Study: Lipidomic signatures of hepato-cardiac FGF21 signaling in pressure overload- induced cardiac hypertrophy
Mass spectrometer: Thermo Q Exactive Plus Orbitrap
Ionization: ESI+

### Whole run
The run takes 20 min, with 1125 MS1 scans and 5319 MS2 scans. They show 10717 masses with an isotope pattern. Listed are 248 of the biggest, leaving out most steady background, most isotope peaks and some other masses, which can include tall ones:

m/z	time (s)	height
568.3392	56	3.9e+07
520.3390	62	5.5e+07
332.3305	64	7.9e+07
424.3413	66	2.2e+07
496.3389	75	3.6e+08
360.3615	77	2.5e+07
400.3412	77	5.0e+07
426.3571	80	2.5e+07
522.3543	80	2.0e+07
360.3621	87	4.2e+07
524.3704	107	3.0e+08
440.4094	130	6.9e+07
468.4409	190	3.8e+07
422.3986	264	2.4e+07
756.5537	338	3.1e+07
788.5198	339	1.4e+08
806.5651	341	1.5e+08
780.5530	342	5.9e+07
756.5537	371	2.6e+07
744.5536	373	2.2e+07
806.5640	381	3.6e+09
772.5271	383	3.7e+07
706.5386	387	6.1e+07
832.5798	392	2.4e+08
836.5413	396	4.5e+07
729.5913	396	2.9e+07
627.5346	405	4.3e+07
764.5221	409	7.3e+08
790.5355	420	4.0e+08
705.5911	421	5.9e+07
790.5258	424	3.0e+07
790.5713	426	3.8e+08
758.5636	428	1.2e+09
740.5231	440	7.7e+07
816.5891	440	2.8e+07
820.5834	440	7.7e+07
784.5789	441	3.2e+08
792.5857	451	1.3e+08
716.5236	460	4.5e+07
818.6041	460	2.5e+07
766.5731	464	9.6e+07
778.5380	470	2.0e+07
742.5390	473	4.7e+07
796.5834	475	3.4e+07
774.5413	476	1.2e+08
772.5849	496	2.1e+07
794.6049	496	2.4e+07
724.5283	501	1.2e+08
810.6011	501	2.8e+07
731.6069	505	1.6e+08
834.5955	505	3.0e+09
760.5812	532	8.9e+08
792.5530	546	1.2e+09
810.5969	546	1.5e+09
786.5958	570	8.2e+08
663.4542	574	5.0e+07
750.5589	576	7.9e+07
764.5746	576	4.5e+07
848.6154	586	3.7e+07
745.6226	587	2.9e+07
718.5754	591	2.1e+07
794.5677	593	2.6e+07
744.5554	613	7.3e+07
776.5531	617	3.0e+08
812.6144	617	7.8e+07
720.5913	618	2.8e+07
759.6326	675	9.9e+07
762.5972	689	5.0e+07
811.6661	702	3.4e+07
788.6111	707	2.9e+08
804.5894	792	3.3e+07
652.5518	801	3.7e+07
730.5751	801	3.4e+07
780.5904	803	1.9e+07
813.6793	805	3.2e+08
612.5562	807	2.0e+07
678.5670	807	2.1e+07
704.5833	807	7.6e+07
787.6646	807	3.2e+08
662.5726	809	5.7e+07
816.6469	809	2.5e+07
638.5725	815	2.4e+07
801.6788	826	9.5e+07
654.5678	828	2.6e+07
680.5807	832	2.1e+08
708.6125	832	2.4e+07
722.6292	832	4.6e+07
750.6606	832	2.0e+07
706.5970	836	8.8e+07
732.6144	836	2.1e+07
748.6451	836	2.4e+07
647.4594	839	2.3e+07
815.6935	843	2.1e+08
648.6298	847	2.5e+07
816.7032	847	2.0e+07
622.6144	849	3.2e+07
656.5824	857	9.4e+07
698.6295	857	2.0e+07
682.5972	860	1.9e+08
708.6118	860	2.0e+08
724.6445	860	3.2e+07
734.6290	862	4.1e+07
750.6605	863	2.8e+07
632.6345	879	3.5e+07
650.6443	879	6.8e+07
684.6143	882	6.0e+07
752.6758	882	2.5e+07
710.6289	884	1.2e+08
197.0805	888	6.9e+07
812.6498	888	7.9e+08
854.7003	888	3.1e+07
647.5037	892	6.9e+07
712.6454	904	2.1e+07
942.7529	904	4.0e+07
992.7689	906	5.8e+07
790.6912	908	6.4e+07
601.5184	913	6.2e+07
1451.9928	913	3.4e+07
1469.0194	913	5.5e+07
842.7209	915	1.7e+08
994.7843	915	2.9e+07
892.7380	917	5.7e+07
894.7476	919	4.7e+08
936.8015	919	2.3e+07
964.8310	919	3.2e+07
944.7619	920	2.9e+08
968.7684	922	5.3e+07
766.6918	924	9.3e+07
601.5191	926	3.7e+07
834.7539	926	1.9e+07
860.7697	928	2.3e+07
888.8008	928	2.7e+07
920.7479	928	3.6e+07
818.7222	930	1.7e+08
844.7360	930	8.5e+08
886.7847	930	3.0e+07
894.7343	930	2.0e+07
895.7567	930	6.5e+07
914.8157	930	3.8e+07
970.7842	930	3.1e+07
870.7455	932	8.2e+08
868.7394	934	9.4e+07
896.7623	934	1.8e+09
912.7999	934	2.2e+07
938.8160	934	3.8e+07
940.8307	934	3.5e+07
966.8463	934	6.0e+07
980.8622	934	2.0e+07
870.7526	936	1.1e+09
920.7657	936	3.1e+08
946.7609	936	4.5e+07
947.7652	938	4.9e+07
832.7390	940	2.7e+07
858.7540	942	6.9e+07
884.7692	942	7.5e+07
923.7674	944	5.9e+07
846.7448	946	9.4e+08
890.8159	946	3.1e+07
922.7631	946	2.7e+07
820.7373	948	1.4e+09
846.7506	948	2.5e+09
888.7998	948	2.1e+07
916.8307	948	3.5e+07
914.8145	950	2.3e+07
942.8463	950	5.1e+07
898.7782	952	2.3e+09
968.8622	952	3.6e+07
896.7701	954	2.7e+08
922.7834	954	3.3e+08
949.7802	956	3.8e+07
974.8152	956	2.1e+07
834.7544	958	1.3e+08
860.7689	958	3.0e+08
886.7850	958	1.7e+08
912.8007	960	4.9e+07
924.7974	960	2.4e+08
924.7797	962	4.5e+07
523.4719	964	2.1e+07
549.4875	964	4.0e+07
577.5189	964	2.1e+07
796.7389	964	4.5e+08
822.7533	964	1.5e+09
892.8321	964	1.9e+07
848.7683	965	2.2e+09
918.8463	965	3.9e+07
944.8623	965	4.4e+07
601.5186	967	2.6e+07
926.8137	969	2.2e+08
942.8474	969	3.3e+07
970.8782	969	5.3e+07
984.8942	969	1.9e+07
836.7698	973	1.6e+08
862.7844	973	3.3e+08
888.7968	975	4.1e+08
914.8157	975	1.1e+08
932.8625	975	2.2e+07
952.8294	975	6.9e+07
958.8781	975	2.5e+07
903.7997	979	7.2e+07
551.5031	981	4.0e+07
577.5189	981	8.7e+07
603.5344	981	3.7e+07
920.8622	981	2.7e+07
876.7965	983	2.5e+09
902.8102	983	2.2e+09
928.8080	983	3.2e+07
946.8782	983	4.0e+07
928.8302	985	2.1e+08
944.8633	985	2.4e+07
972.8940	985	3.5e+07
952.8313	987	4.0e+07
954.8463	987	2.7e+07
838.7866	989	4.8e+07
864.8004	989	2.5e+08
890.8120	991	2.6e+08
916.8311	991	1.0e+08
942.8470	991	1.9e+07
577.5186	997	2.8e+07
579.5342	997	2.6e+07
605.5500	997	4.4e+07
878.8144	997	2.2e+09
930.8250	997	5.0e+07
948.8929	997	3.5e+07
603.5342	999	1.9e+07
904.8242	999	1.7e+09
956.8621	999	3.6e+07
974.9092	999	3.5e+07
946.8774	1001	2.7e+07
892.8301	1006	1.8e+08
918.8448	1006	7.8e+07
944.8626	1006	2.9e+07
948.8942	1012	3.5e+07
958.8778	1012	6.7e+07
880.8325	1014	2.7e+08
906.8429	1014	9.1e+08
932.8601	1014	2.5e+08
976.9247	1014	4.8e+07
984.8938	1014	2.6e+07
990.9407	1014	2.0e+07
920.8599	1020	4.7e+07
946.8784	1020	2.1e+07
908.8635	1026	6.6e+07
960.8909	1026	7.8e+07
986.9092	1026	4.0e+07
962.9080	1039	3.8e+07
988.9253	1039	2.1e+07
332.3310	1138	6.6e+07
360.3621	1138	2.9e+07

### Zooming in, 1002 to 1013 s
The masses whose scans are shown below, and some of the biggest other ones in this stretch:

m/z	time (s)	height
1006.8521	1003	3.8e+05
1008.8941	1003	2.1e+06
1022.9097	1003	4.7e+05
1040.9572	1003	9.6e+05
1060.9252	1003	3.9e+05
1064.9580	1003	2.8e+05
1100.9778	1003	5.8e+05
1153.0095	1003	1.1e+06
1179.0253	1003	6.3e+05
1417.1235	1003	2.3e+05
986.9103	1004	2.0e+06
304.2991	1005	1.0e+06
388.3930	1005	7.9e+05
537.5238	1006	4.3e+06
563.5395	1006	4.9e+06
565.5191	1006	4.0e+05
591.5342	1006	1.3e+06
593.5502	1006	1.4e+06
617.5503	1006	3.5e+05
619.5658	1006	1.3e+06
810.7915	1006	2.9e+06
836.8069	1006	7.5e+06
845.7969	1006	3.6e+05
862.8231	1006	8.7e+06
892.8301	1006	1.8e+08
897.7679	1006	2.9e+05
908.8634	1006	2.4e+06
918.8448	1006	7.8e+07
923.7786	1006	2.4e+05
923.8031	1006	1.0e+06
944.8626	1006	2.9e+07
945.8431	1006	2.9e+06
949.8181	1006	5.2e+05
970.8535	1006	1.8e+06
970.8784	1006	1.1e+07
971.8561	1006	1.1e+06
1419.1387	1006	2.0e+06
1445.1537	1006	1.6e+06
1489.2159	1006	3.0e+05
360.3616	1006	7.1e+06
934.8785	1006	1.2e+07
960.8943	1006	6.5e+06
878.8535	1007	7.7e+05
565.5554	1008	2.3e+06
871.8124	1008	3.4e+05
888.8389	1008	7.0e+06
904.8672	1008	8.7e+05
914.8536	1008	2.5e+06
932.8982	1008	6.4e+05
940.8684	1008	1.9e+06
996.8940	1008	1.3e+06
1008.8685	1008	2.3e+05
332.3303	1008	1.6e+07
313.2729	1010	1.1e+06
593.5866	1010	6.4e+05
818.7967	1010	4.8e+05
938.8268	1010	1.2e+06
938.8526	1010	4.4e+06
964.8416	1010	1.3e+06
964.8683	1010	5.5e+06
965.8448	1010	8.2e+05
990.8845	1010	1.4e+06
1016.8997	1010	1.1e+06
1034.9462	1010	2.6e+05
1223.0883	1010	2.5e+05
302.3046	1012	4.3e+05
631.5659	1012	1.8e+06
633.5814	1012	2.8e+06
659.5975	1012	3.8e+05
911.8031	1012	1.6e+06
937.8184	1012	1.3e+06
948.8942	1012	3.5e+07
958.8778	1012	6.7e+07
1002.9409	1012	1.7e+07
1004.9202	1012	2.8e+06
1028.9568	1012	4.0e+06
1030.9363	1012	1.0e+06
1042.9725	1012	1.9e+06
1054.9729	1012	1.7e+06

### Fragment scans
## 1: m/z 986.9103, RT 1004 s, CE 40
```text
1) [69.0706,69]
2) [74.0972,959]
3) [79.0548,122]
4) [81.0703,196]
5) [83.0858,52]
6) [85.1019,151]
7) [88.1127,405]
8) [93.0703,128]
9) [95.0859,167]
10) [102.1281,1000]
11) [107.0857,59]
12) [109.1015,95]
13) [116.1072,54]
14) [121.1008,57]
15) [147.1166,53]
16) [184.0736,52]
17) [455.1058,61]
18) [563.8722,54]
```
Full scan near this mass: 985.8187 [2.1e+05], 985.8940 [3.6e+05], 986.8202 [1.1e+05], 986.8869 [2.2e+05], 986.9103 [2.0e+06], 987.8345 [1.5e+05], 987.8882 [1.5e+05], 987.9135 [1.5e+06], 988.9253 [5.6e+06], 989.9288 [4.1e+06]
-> Tentative composition C63H120NO6+.
Peak formulas, by exact mass:
147.1166: C11H15+
121.1008: C9H13+
109.1015: C8H13+
107.0857: C8H11+
95.0859: C7H11+
93.0703: C7H9+
85.1019: C6H13+
83.0858: C6H11+
81.0703: C6H9+
79.0548: C6H7+
69.0706: C5H9+

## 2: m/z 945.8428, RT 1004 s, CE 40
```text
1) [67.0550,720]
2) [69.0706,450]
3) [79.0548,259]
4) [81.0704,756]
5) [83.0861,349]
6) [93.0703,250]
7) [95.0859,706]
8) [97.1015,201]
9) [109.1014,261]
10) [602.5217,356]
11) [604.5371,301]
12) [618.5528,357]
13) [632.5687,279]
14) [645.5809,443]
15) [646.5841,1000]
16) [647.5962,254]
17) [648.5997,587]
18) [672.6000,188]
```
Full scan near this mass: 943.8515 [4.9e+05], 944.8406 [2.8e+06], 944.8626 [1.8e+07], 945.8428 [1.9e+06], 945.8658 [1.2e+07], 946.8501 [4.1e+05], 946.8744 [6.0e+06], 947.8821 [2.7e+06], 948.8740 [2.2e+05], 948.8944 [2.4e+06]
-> By mass alone: 109.1014 C8H13+, 97.1015 C7H13+, 95.0859 C7H11+, 93.0703 C7H9+, 83.0861 C6H11+, 81.0704 C6H9+, 79.0548 C6H7+, 69.0706 C5H9+, 67.0550 C5H7+. The spectrum may be mixed.

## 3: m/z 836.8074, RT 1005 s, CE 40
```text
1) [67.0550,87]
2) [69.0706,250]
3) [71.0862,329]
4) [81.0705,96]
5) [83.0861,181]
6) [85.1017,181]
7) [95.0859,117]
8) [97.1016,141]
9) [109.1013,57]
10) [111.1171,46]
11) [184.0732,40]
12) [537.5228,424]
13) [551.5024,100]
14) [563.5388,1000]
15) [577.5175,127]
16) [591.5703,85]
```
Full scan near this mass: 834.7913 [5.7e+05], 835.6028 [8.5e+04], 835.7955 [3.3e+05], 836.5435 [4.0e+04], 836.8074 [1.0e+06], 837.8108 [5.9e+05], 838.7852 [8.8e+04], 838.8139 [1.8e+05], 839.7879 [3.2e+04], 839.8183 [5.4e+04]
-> Likely formula C53H102O5 ([M+NH4]+, ion C53H106NO5+). Class: Glycerolipids.
Peak formulas, by exact mass:
591.5703: C39H75O3+
563.5388: C37H71O3+
551.5024: C35H67O4+
537.5228: C35H69O3+
111.1171: C8H15+
109.1013: C8H13+
97.1016: C7H13+
95.0859: C7H11+
85.1017: C6H13+
83.0861: C6H11+
81.0705: C6H9+
71.0862: C5H11+
69.0706: C5H9+
67.0550: C5H7+

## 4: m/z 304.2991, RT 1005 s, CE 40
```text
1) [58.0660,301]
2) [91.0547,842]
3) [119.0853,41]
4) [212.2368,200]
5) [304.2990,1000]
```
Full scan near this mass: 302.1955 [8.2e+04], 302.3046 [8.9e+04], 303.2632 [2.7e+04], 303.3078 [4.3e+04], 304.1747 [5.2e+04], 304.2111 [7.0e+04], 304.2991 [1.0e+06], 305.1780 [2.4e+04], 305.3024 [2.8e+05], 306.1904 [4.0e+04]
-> [M]+ of C21H38N: Benzododecinium, CCCCCCCCCCCC[N+](C)(C)Cc1ccccc1, or an isomer much like it. Class: Benzene and substituted derivatives.
Peak formulas, by exact mass:
304.2990: precursor
212.2368: C14H30N+ (C7H8 lost)
119.0853: C9H11+
91.0547: C7H7+
58.0660: C3H8N+

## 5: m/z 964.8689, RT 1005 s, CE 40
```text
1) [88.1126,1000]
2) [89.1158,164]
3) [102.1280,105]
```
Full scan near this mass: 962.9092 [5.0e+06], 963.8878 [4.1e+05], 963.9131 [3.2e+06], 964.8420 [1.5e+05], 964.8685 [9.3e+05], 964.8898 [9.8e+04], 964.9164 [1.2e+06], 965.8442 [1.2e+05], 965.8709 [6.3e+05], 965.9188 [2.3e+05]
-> Ion formula C63H114NO5+; adduct and structure open. A better scan would help confirm this. The spectrum may be mixed.

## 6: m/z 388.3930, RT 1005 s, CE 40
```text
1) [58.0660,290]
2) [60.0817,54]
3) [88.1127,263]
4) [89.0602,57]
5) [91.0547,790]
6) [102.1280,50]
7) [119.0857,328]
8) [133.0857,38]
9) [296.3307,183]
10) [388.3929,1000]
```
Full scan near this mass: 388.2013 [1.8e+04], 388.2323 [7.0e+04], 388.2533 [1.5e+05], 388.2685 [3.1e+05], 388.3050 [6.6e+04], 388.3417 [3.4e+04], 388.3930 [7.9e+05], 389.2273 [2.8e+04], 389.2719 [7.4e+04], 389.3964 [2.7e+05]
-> [M]+ of C27H50N; probably N-Benzyldimethylstearyl ammonium, CCCCCCCCCCCCCCCCCC[N+](C)(C)Cc1ccccc1 or a near isomer.
Peak formulas, by exact mass:
388.3929: precursor
296.3307: C20H42N+ (C7H8 lost)
119.0857: C9H11+
102.1280: C6H16N+
91.0547: C7H7+
88.1127: C5H14N+
60.0817: C3H10N+
58.0660: C3H8N+

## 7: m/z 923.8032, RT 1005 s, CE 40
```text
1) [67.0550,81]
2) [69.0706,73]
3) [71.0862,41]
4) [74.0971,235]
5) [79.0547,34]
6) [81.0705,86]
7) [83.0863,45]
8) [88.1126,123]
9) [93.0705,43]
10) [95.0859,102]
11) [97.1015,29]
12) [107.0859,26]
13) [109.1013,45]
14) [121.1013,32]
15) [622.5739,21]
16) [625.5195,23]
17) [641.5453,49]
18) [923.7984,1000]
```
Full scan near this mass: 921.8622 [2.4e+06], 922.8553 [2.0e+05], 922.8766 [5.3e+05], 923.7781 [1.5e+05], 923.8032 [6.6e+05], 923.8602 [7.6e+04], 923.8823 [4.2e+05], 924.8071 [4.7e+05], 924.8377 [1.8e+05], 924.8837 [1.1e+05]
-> By mass alone: 121.1013 C9H13+, 109.1013 C8H13+, 107.0859 C8H11+, 97.1015 C7H13+, 95.0859 C7H11+, 93.0705 C7H9+, 88.1126 C5H14N+, 83.0863 C6H11+, 81.0705 C6H9+, 79.0547 C6H7+, 74.0971 C4H12N+, 71.0862 C5H11+, 69.0706 C5H9+, 67.0550 C5H7+.

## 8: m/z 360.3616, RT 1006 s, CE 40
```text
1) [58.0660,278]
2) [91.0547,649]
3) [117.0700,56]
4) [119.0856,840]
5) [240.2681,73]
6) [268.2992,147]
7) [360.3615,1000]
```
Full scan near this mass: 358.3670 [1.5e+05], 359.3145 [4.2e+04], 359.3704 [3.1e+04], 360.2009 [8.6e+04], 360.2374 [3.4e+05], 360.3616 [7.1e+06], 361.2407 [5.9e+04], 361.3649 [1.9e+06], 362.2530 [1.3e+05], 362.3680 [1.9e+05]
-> Ion formula C25H46N+; adduct and structure open. Class: Benzene and substituted derivatives.
Peak formulas, by exact mass:
360.3615: precursor
268.2992: C18H38N+ (C7H8 lost)
240.2681: C16H34N+
119.0856: C9H11+
117.0700: C9H9+
91.0547: C7H7+
58.0660: C3H8N+

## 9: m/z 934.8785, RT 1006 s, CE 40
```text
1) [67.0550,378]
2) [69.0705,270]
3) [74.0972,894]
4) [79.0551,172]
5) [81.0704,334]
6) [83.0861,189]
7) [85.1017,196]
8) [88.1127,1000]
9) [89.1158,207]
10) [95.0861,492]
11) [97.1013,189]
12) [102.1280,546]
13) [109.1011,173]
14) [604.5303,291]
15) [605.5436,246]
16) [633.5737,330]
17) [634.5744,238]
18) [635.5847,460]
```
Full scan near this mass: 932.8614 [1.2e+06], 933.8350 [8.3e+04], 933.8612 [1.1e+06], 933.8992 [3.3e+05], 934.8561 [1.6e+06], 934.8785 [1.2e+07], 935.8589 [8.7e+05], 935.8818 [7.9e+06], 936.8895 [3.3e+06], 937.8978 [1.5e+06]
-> Ion formula C59H116NO6+; adduct and structure open. Class: Glycerolipids.
Peak formulas, by exact mass:
633.5737: C40H75NO4+•
605.5436: C38H71NO4+•
109.1011: C8H13+
97.1013: C7H13+
95.0861: C7H11+
85.1017: C6H13+
83.0861: C6H11+
81.0704: C6H9+
79.0551: C6H7+
69.0705: C5H9+
67.0550: C5H7+

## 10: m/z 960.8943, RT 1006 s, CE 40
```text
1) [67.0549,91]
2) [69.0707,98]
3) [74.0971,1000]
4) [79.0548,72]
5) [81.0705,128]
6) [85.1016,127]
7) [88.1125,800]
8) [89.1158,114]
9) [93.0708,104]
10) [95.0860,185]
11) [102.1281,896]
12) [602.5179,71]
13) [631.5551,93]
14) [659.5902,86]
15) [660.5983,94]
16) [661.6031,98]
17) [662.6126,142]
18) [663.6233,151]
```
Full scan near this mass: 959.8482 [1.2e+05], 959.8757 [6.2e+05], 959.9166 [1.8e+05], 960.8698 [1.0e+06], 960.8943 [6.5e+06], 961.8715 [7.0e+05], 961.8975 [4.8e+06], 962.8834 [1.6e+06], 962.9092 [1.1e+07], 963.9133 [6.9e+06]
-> Tentative composition C61H118NO6+.
Peak formulas, by exact mass:
662.6126: C42H80NO4+
660.5983: C42H78NO4+
95.0860: C7H11+
93.0708: C7H9+
85.1016: C6H13+
81.0705: C6H9+
79.0548: C6H7+
69.0707: C5H9+
67.0549: C5H7+

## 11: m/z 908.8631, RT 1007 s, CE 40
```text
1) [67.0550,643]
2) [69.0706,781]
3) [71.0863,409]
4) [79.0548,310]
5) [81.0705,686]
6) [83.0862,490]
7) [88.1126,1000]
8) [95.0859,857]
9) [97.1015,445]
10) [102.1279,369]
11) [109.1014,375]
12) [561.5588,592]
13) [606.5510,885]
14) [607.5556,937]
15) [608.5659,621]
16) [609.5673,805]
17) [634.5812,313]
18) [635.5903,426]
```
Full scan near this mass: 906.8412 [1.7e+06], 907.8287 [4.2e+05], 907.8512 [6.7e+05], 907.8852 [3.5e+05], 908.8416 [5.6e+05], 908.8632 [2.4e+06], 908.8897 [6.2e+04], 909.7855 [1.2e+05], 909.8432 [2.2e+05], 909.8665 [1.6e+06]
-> Tentative composition C57H114NO6+. Class: Glycerolipids.
Peak formulas, by exact mass:
608.5659: C38H74NO4+
109.1014: C8H13+
97.1015: C7H13+
95.0859: C7H11+
83.0862: C6H11+
81.0705: C6H9+
79.0548: C6H7+
71.0863: C5H11+
69.0706: C5H9+
67.0550: C5H7+

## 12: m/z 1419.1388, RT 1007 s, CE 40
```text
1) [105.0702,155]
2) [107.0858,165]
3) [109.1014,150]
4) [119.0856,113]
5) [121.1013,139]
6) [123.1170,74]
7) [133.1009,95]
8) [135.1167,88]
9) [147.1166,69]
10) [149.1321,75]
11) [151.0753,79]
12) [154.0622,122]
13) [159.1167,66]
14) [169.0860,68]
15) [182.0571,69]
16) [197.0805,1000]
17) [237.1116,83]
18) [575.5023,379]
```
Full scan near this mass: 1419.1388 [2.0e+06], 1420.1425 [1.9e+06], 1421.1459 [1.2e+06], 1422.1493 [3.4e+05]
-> By mass alone: 159.1167 C12H15+, 147.1166 C11H15+, 135.1167 C10H15+, 133.1009 C10H13+, 123.1170 C9H15+, 121.1013 C9H13+, 119.0856 C9H11+, 109.1014 C8H13+, 107.0858 C8H11+, 105.0702 C8H9+.

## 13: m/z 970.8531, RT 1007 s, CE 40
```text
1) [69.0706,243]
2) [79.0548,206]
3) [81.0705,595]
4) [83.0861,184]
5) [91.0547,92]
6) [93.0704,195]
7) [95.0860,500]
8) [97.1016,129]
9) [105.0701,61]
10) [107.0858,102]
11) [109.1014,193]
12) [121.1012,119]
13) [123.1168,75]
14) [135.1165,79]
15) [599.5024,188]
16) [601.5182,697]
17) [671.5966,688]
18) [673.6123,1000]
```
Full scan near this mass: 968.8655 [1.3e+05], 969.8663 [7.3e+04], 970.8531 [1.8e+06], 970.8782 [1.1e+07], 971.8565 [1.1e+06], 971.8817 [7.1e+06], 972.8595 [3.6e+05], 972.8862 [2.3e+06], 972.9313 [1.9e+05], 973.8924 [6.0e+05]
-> By mass alone: 135.1165 C10H15+, 123.1168 C9H15+, 121.1012 C9H13+, 109.1014 C8H13+, 107.0858 C8H11+, 105.0701 C8H9+, 97.1016 C7H13+, 95.0860 C7H11+, 93.0704 C7H9+, 91.0547 C7H7+, 83.0861 C6H11+, 81.0705 C6H9+, 79.0548 C6H7+, 69.0706 C5H9+. The spectrum may be mixed.

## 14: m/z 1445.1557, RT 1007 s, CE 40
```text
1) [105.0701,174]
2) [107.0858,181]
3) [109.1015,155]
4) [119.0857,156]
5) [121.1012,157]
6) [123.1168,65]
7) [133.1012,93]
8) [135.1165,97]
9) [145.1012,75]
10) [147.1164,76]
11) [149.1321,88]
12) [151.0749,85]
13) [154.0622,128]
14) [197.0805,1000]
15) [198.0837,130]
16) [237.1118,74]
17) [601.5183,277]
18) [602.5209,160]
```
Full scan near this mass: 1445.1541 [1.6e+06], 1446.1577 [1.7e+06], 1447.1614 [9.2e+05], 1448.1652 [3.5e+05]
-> By mass alone: 145.1012 C11H13+, 135.1165 C10H15+, 133.1012 C10H13+, 123.1168 C9H15+, 121.1012 C9H13+, 119.0857 C9H11+, 109.1015 C8H13+, 107.0858 C8H11+, 105.0701 C8H9+.

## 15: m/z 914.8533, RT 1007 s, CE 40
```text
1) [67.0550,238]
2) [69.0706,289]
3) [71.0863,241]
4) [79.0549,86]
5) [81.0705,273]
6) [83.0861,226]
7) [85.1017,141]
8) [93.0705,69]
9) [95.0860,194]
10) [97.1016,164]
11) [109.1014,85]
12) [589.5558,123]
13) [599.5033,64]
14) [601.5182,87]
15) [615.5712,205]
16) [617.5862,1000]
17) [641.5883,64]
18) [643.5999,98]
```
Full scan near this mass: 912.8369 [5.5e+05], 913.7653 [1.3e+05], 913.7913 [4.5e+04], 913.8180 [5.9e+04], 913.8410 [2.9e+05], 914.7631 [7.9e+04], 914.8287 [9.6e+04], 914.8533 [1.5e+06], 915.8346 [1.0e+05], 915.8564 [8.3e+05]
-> Tentative composition C59H112NO5+. Another ion of the same compound would help confirm this.
Peak formulas, by exact mass:
641.5883: C43H77O3+
617.5862: C41H77O3+
615.5712: C41H75O3+
601.5182: C39H69O4+
589.5558: C39H73O3+
109.1014: C8H13+
97.1016: C7H13+
95.0860: C7H11+
93.0705: C7H9+
85.1017: C6H13+
83.0861: C6H11+
81.0705: C6H9+
79.0549: C6H7+
71.0863: C5H11+
69.0706: C5H9+
67.0550: C5H7+

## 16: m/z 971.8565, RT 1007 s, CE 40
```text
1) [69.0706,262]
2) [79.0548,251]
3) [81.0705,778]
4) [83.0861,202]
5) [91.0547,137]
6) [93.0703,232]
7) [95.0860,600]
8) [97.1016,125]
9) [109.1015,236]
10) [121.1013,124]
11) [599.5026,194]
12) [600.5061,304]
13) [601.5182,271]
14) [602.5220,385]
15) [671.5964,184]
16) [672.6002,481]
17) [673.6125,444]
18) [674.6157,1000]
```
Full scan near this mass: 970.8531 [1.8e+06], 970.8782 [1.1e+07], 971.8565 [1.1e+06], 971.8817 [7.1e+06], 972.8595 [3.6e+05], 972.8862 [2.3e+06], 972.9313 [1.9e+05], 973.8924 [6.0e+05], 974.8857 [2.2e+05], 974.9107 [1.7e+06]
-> By mass alone: 121.1013 C9H13+, 109.1015 C8H13+, 97.1016 C7H13+, 95.0860 C7H11+, 93.0703 C7H9+, 91.0547 C7H7+, 83.0861 C6H11+, 81.0705 C6H9+, 79.0548 C6H7+, 69.0706 C5H9+. The spectrum may be mixed.

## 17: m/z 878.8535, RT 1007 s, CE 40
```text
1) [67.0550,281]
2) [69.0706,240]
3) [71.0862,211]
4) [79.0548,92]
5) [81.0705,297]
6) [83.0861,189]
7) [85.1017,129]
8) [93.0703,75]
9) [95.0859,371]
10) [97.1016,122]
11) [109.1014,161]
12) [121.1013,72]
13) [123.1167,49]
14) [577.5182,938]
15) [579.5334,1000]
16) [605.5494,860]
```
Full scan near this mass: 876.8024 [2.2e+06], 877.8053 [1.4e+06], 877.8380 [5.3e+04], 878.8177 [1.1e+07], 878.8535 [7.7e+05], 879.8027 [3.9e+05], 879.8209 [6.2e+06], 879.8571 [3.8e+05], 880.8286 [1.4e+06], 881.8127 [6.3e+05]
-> By mass alone: 121.1013 C9H13+, 109.1014 C8H13+, 97.1016 C7H13+, 95.0859 C7H11+, 93.0703 C7H9+, 85.1017 C6H13+, 83.0861 C6H11+, 81.0705 C6H9+, 79.0548 C6H7+, 71.0862 C5H11+, 69.0706 C5H9+, 67.0550 C5H7+. The spectrum may be mixed.

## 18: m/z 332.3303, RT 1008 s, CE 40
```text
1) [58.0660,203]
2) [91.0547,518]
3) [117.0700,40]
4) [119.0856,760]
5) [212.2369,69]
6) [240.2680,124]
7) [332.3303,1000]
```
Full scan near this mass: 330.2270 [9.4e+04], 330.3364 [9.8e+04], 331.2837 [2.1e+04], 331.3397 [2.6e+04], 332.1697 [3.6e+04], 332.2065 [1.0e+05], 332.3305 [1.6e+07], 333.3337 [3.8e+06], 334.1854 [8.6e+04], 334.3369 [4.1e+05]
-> Tentative composition C23H42N+.
Peak formulas, by exact mass:
332.3303: precursor
240.2680: C16H34N+ (C7H8 lost)
212.2369: C14H30N+
119.0856: C9H11+
117.0700: C9H9+
91.0547: C7H7+
58.0660: C3H8N+

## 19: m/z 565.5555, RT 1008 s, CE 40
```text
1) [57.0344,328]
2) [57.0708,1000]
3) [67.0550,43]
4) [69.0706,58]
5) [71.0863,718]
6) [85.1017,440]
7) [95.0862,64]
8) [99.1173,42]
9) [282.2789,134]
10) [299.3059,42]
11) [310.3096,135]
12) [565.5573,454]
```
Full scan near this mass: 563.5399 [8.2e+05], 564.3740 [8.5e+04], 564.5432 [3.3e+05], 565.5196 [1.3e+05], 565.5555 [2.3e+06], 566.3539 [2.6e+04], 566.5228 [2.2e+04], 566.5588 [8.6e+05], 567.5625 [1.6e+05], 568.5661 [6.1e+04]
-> Ranked ion formulas (unconfirmed): C37H73O3+ 0.84. Top candidate: [M+H]+ of C37H72O3. Under C37H73O3+: assigned product ions: 99.1173 C7H15+, 95.0862 C7H11+, 85.1017 C6H13+, 71.0863 C5H11+, 69.0706 C5H9+, 67.0550 C5H7+, 57.0708 C4H9+, 57.0344 C3H5O+.

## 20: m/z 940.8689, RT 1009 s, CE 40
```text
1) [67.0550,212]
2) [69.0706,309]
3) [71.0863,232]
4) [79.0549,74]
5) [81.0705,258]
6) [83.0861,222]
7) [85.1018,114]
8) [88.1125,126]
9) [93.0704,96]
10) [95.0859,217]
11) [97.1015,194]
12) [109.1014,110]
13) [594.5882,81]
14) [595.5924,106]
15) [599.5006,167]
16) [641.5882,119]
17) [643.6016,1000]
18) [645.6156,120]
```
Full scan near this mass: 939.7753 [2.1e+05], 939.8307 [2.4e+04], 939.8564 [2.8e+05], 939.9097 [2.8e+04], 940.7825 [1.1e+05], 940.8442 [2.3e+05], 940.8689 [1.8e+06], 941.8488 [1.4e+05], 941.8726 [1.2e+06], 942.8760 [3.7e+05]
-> Likely formula C61H110O5 ([M+NH4]+, ion C61H114NO5+). Class: Glycerolipids.
Peak formulas, by exact mass:
643.6016: C43H79O3+
641.5882: C43H77O3+
109.1014: C8H13+
97.1015: C7H13+
95.0859: C7H11+
93.0704: C7H9+
85.1018: C6H13+
83.0861: C6H11+
81.0705: C6H9+
79.0549: C6H7+
71.0863: C5H11+
69.0706: C5H9+
67.0550: C5H7+

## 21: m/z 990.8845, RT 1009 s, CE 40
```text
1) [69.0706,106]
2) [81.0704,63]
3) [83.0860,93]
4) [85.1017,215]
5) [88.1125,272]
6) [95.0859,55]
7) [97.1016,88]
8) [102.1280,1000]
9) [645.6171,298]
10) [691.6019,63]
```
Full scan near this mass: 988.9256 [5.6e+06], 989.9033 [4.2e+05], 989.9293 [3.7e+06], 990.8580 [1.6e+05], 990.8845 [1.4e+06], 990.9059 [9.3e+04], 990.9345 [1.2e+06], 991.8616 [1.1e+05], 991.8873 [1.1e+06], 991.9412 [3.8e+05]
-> Tentative composition C65H116NO5+. The spectrum may be mixed.
Peak formulas, by exact mass:
691.6019: C47H79O3+
645.6171: C43H81O3+
97.1016: C7H13+
95.0859: C7H11+
85.1017: C6H13+
83.0860: C6H11+
81.0704: C6H9+
69.0706: C5H9+

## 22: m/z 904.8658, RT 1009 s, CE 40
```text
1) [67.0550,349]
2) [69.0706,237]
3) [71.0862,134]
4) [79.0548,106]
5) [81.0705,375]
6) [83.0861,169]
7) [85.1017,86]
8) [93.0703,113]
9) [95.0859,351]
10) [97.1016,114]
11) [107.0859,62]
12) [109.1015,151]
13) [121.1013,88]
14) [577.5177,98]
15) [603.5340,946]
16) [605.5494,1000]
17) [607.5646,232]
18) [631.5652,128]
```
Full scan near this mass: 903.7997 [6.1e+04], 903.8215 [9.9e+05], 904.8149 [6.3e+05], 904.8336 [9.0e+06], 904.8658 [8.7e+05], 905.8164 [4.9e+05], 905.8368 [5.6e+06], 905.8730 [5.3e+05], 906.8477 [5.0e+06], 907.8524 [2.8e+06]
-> By mass alone: 121.1013 C9H13+, 109.1015 C8H13+, 107.0859 C8H11+, 97.1016 C7H13+, 95.0859 C7H11+, 93.0703 C7H9+, 85.1017 C6H13+, 83.0861 C6H11+, 81.0705 C6H9+, 79.0548 C6H7+, 71.0862 C5H11+, 69.0706 C5H9+, 67.0550 C5H7+. The spectrum may be mixed.

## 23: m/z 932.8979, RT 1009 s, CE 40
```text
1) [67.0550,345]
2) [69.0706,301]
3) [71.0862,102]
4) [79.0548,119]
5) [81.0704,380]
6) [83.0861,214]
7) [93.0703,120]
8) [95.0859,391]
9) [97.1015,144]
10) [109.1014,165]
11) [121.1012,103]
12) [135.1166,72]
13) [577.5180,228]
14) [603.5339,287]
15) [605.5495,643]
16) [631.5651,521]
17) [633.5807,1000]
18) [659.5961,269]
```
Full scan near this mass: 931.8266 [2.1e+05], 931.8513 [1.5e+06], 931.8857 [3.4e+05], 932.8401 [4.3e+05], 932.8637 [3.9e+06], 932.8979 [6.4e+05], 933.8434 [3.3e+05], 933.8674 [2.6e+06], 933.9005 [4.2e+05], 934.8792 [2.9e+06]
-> By mass alone: 135.1166 C10H15+, 121.1012 C9H13+, 109.1014 C8H13+, 97.1015 C7H13+, 95.0859 C7H11+, 93.0703 C7H9+, 83.0861 C6H11+, 81.0704 C6H9+, 79.0548 C6H7+, 71.0862 C5H11+, 69.0706 C5H9+, 67.0550 C5H7+. The spectrum may be mixed.

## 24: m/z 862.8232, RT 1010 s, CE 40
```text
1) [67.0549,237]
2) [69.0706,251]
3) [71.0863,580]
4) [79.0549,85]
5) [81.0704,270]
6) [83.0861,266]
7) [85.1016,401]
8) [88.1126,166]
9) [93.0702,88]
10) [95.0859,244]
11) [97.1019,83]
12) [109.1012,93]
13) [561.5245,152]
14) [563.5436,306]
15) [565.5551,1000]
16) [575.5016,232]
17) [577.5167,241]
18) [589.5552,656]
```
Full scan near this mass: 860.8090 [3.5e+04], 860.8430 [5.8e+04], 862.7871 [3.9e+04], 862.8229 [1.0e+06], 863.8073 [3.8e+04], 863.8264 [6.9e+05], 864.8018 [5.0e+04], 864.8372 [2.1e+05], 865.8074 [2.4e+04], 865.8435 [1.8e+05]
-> Tentative composition C55H108NO5+.
Peak formulas, by exact mass:
589.5552: C39H73O3+
565.5551: C37H73O3+
563.5436: C37H71O3+
561.5245: C37H69O3+
109.1012: C8H13+
97.1019: C7H13+
95.0859: C7H11+
93.0702: C7H9+
85.1016: C6H13+
83.0861: C6H11+
81.0704: C6H9+
79.0549: C6H7+
71.0863: C5H11+
69.0706: C5H9+
67.0549: C5H7+

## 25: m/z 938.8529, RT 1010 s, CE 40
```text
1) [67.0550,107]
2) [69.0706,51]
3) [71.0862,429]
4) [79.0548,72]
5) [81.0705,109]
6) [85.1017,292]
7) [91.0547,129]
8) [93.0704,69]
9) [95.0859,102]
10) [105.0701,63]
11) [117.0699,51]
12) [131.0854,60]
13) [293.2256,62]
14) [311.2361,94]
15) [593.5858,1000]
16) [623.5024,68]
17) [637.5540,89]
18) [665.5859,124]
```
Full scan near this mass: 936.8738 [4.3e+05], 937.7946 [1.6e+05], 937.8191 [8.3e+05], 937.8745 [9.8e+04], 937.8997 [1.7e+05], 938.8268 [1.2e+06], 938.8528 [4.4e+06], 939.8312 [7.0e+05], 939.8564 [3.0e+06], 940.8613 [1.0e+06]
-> Ion formula C61H112NO5+; adduct and structure open. Another ion of the same compound would help confirm this.
Peak formulas, by exact mass:
665.5859: C45H77O3+
637.5540: C43H73O3+
593.5858: C39H77O3+
311.2361: C22H31O+
293.2256: C22H29+
131.0854: C10H11+
117.0699: C9H9+
105.0701: C8H9+
95.0859: C7H11+
93.0704: C7H9+
91.0547: C7H7+
85.1017: C6H13+
81.0705: C6H9+
79.0548: C6H7+
71.0862: C5H11+
69.0706: C5H9+
67.0550: C5H7+

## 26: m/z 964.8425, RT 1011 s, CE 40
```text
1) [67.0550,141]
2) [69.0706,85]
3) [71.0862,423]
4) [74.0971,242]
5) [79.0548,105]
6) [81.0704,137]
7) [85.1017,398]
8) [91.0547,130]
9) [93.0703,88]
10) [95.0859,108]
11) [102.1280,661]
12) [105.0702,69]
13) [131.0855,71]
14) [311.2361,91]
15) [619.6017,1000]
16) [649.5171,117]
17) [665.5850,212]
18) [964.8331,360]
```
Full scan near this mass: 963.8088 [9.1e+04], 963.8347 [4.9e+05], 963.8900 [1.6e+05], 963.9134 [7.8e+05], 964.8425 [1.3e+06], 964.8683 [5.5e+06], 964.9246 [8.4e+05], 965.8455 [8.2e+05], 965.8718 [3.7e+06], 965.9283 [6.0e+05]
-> By mass alone: 131.0855 C10H11+, 105.0702 C8H9+, 102.1280 C6H16N+, 95.0859 C7H11+, 93.0703 C7H9+, 91.0547 C7H7+, 85.1017 C6H13+, 81.0704 C6H9+, 79.0548 C6H7+, 74.0971 C4H12N+, 71.0862 C5H11+, 69.0706 C5H9+, 67.0550 C5H7+. The spectrum may be mixed.

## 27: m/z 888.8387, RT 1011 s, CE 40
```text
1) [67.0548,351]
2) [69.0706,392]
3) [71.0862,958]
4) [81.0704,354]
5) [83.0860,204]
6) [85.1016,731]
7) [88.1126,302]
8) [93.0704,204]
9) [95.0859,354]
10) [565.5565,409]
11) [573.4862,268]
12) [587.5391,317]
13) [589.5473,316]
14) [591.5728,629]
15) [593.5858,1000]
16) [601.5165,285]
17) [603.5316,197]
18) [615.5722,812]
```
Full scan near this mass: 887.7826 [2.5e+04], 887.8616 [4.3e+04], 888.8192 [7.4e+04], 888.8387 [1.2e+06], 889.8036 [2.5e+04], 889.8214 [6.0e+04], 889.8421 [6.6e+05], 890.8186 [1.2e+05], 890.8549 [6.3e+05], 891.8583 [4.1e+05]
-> Tentative composition C57H110NO5+. Class: Glycerolipids. A better scan would help confirm this.
Peak formulas, by exact mass:
615.5722: C41H75O3+
593.5858: C39H77O3+
591.5728: C39H75O3+
589.5473: C38H71NO3+•
587.5391: C39H71O3+
565.5565: C37H73O3+
95.0859: C7H11+
93.0704: C7H9+
85.1016: C6H13+
83.0860: C6H11+
81.0704: C6H9+
71.0862: C5H11+
69.0706: C5H9+
67.0548: C5H7+

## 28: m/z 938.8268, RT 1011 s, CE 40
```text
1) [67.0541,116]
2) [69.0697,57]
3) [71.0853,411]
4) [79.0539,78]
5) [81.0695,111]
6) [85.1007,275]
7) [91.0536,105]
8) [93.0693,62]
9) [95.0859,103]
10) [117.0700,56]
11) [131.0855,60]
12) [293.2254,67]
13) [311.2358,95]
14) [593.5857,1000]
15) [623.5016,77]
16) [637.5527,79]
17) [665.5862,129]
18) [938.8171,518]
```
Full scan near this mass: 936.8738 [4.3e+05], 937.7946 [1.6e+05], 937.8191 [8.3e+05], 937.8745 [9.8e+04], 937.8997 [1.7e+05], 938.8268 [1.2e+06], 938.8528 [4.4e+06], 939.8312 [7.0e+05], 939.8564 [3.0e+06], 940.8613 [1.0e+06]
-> Tentative composition C59H110NaO6+. The spectrum may be mixed.

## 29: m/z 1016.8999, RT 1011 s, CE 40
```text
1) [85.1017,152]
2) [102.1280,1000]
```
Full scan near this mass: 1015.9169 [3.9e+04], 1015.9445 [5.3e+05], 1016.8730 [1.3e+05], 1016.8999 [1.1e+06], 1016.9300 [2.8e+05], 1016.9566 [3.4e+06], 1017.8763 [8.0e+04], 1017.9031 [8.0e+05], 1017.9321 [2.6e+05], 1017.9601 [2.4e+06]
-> Tentative composition C67H118NO5+. Another ion of the same compound would help confirm this. The spectrum may be mixed.
Peak formulas, by exact mass:
102.1280: C6H16N+
85.1017: C6H13+

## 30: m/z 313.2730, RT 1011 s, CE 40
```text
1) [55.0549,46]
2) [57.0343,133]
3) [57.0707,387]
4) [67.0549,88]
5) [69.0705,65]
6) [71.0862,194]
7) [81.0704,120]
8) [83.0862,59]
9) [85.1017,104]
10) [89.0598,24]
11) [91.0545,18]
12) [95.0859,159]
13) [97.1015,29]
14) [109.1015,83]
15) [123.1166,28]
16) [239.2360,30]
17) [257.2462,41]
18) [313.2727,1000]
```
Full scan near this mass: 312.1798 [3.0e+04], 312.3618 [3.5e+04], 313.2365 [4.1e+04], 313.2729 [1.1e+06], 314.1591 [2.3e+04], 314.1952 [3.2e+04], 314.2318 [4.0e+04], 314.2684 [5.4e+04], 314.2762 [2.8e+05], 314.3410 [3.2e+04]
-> Ion formula C19H37O3+; adduct and structure open. Class: Glycerolipids.
Peak formulas, by exact mass:
313.2727: precursor
123.1166: C9H15+
109.1015: C8H13+
97.1015: C7H13+
95.0859: C7H11+
91.0545: C7H7+
85.1017: C6H13+
83.0862: C6H11+
81.0704: C6H9+
71.0862: C5H11+
69.0705: C5H9+
67.0549: C5H7+
57.0707: C4H9+
57.0343: C3H5O+
55.0549: C4H7+

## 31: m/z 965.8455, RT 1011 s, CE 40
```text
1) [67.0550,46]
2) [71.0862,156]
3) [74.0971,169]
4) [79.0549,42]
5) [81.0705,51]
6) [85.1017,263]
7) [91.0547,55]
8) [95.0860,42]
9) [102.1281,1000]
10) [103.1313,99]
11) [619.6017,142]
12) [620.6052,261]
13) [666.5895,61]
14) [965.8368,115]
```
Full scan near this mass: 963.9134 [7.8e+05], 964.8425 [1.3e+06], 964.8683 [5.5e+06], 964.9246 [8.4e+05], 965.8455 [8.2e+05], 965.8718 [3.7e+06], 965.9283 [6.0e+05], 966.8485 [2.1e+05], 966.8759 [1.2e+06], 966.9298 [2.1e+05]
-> By mass alone: 102.1281 C6H16N+, 91.0547 C7H7+, 85.1017 C6H13+, 81.0705 C6H9+, 74.0971 C4H12N+, 71.0862 C5H11+. The spectrum may be mixed.

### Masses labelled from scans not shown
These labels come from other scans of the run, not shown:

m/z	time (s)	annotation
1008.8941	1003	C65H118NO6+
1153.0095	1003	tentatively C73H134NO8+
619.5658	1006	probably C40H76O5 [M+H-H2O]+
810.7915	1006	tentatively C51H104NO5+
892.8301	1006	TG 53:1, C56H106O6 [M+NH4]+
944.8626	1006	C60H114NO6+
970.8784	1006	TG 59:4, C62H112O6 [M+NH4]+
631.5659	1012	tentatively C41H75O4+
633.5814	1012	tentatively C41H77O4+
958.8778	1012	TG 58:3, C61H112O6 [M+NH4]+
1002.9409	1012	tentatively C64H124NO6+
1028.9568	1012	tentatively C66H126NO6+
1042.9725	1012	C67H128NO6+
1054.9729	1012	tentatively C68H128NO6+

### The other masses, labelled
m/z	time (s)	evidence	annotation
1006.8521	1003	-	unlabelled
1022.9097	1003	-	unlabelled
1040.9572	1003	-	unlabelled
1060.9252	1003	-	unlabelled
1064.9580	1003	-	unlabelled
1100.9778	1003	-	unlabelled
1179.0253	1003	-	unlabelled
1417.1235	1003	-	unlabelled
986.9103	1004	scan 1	tentatively C63H120NO6+
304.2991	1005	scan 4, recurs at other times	Benzododecinium or an isomer, C21H38N [M]+, usually a lab contaminant (perhaps background, or a peak's tail)
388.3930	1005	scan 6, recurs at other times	likely N-Benzyldimethylstearyl ammonium or an isomer, C27H50N [M]+, usually a lab contaminant (perhaps background, or a peak's tail)
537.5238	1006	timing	probably an in-source fragment of the molecule that gives 836.8069 (C53H102O5)
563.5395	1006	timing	probably an in-source fragment of the molecule that gives 836.8069 (C53H102O5)
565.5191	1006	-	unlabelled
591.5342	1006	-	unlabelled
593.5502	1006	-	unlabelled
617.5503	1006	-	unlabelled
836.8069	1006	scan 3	probably C53H102O5 [M+NH4]+
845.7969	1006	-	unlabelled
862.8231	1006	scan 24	tentatively C55H108NO5+
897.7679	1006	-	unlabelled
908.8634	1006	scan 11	tentatively C57H114NO6+
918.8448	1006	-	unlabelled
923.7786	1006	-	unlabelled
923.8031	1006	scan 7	unlabelled
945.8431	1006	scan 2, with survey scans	probably an isotope peak of 944.8409
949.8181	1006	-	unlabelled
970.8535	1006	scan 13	unlabelled
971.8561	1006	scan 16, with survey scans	probably an isotope peak of 970.8535
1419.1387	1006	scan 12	unlabelled
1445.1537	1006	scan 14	unlabelled
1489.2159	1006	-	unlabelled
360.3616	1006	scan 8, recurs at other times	C25H46N+ (perhaps background, or a peak's tail)
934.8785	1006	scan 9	C59H116NO6+
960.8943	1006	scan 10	tentatively C61H118NO6+
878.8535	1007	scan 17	unlabelled
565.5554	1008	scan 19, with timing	probably an in-source fragment of the molecule that gives 888.8389 (tentatively C57H110NO5+)
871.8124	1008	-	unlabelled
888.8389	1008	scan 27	tentatively C57H110NO5+
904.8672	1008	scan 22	unlabelled
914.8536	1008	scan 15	tentatively C59H112NO5+
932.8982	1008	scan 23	unlabelled
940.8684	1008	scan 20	probably C61H110O5 [M+NH4]+
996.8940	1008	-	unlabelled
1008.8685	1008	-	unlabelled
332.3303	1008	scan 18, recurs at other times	tentatively C23H42N+ (perhaps background, or a peak's tail)
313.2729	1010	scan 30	C19H37O3+
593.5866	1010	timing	probably an in-source fragment of the molecule that gives 938.8526 (C61H112NO5+)
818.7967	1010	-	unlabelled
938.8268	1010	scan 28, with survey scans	probably an isotope peak of 937.8184
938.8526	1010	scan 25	probably C61H112NO5+
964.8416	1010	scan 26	unlabelled
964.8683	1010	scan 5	probably C63H114NO5+ (the spectrum may be mixed)
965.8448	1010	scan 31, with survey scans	probably an isotope peak of 964.8416
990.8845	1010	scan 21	tentatively C65H116NO5+ (the spectrum may be mixed)
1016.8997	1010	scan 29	tentatively C67H118NO5+ (the spectrum may be mixed)
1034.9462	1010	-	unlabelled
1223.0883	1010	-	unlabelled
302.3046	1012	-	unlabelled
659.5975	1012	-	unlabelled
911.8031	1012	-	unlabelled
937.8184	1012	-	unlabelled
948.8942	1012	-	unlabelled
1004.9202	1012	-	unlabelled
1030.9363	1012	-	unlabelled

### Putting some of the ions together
- At 1006 s, 3 masses probably come from one molecule, C53H102O5: 836.8069 [M+NH4]+, 537.5238 fragment and 563.5395 fragment.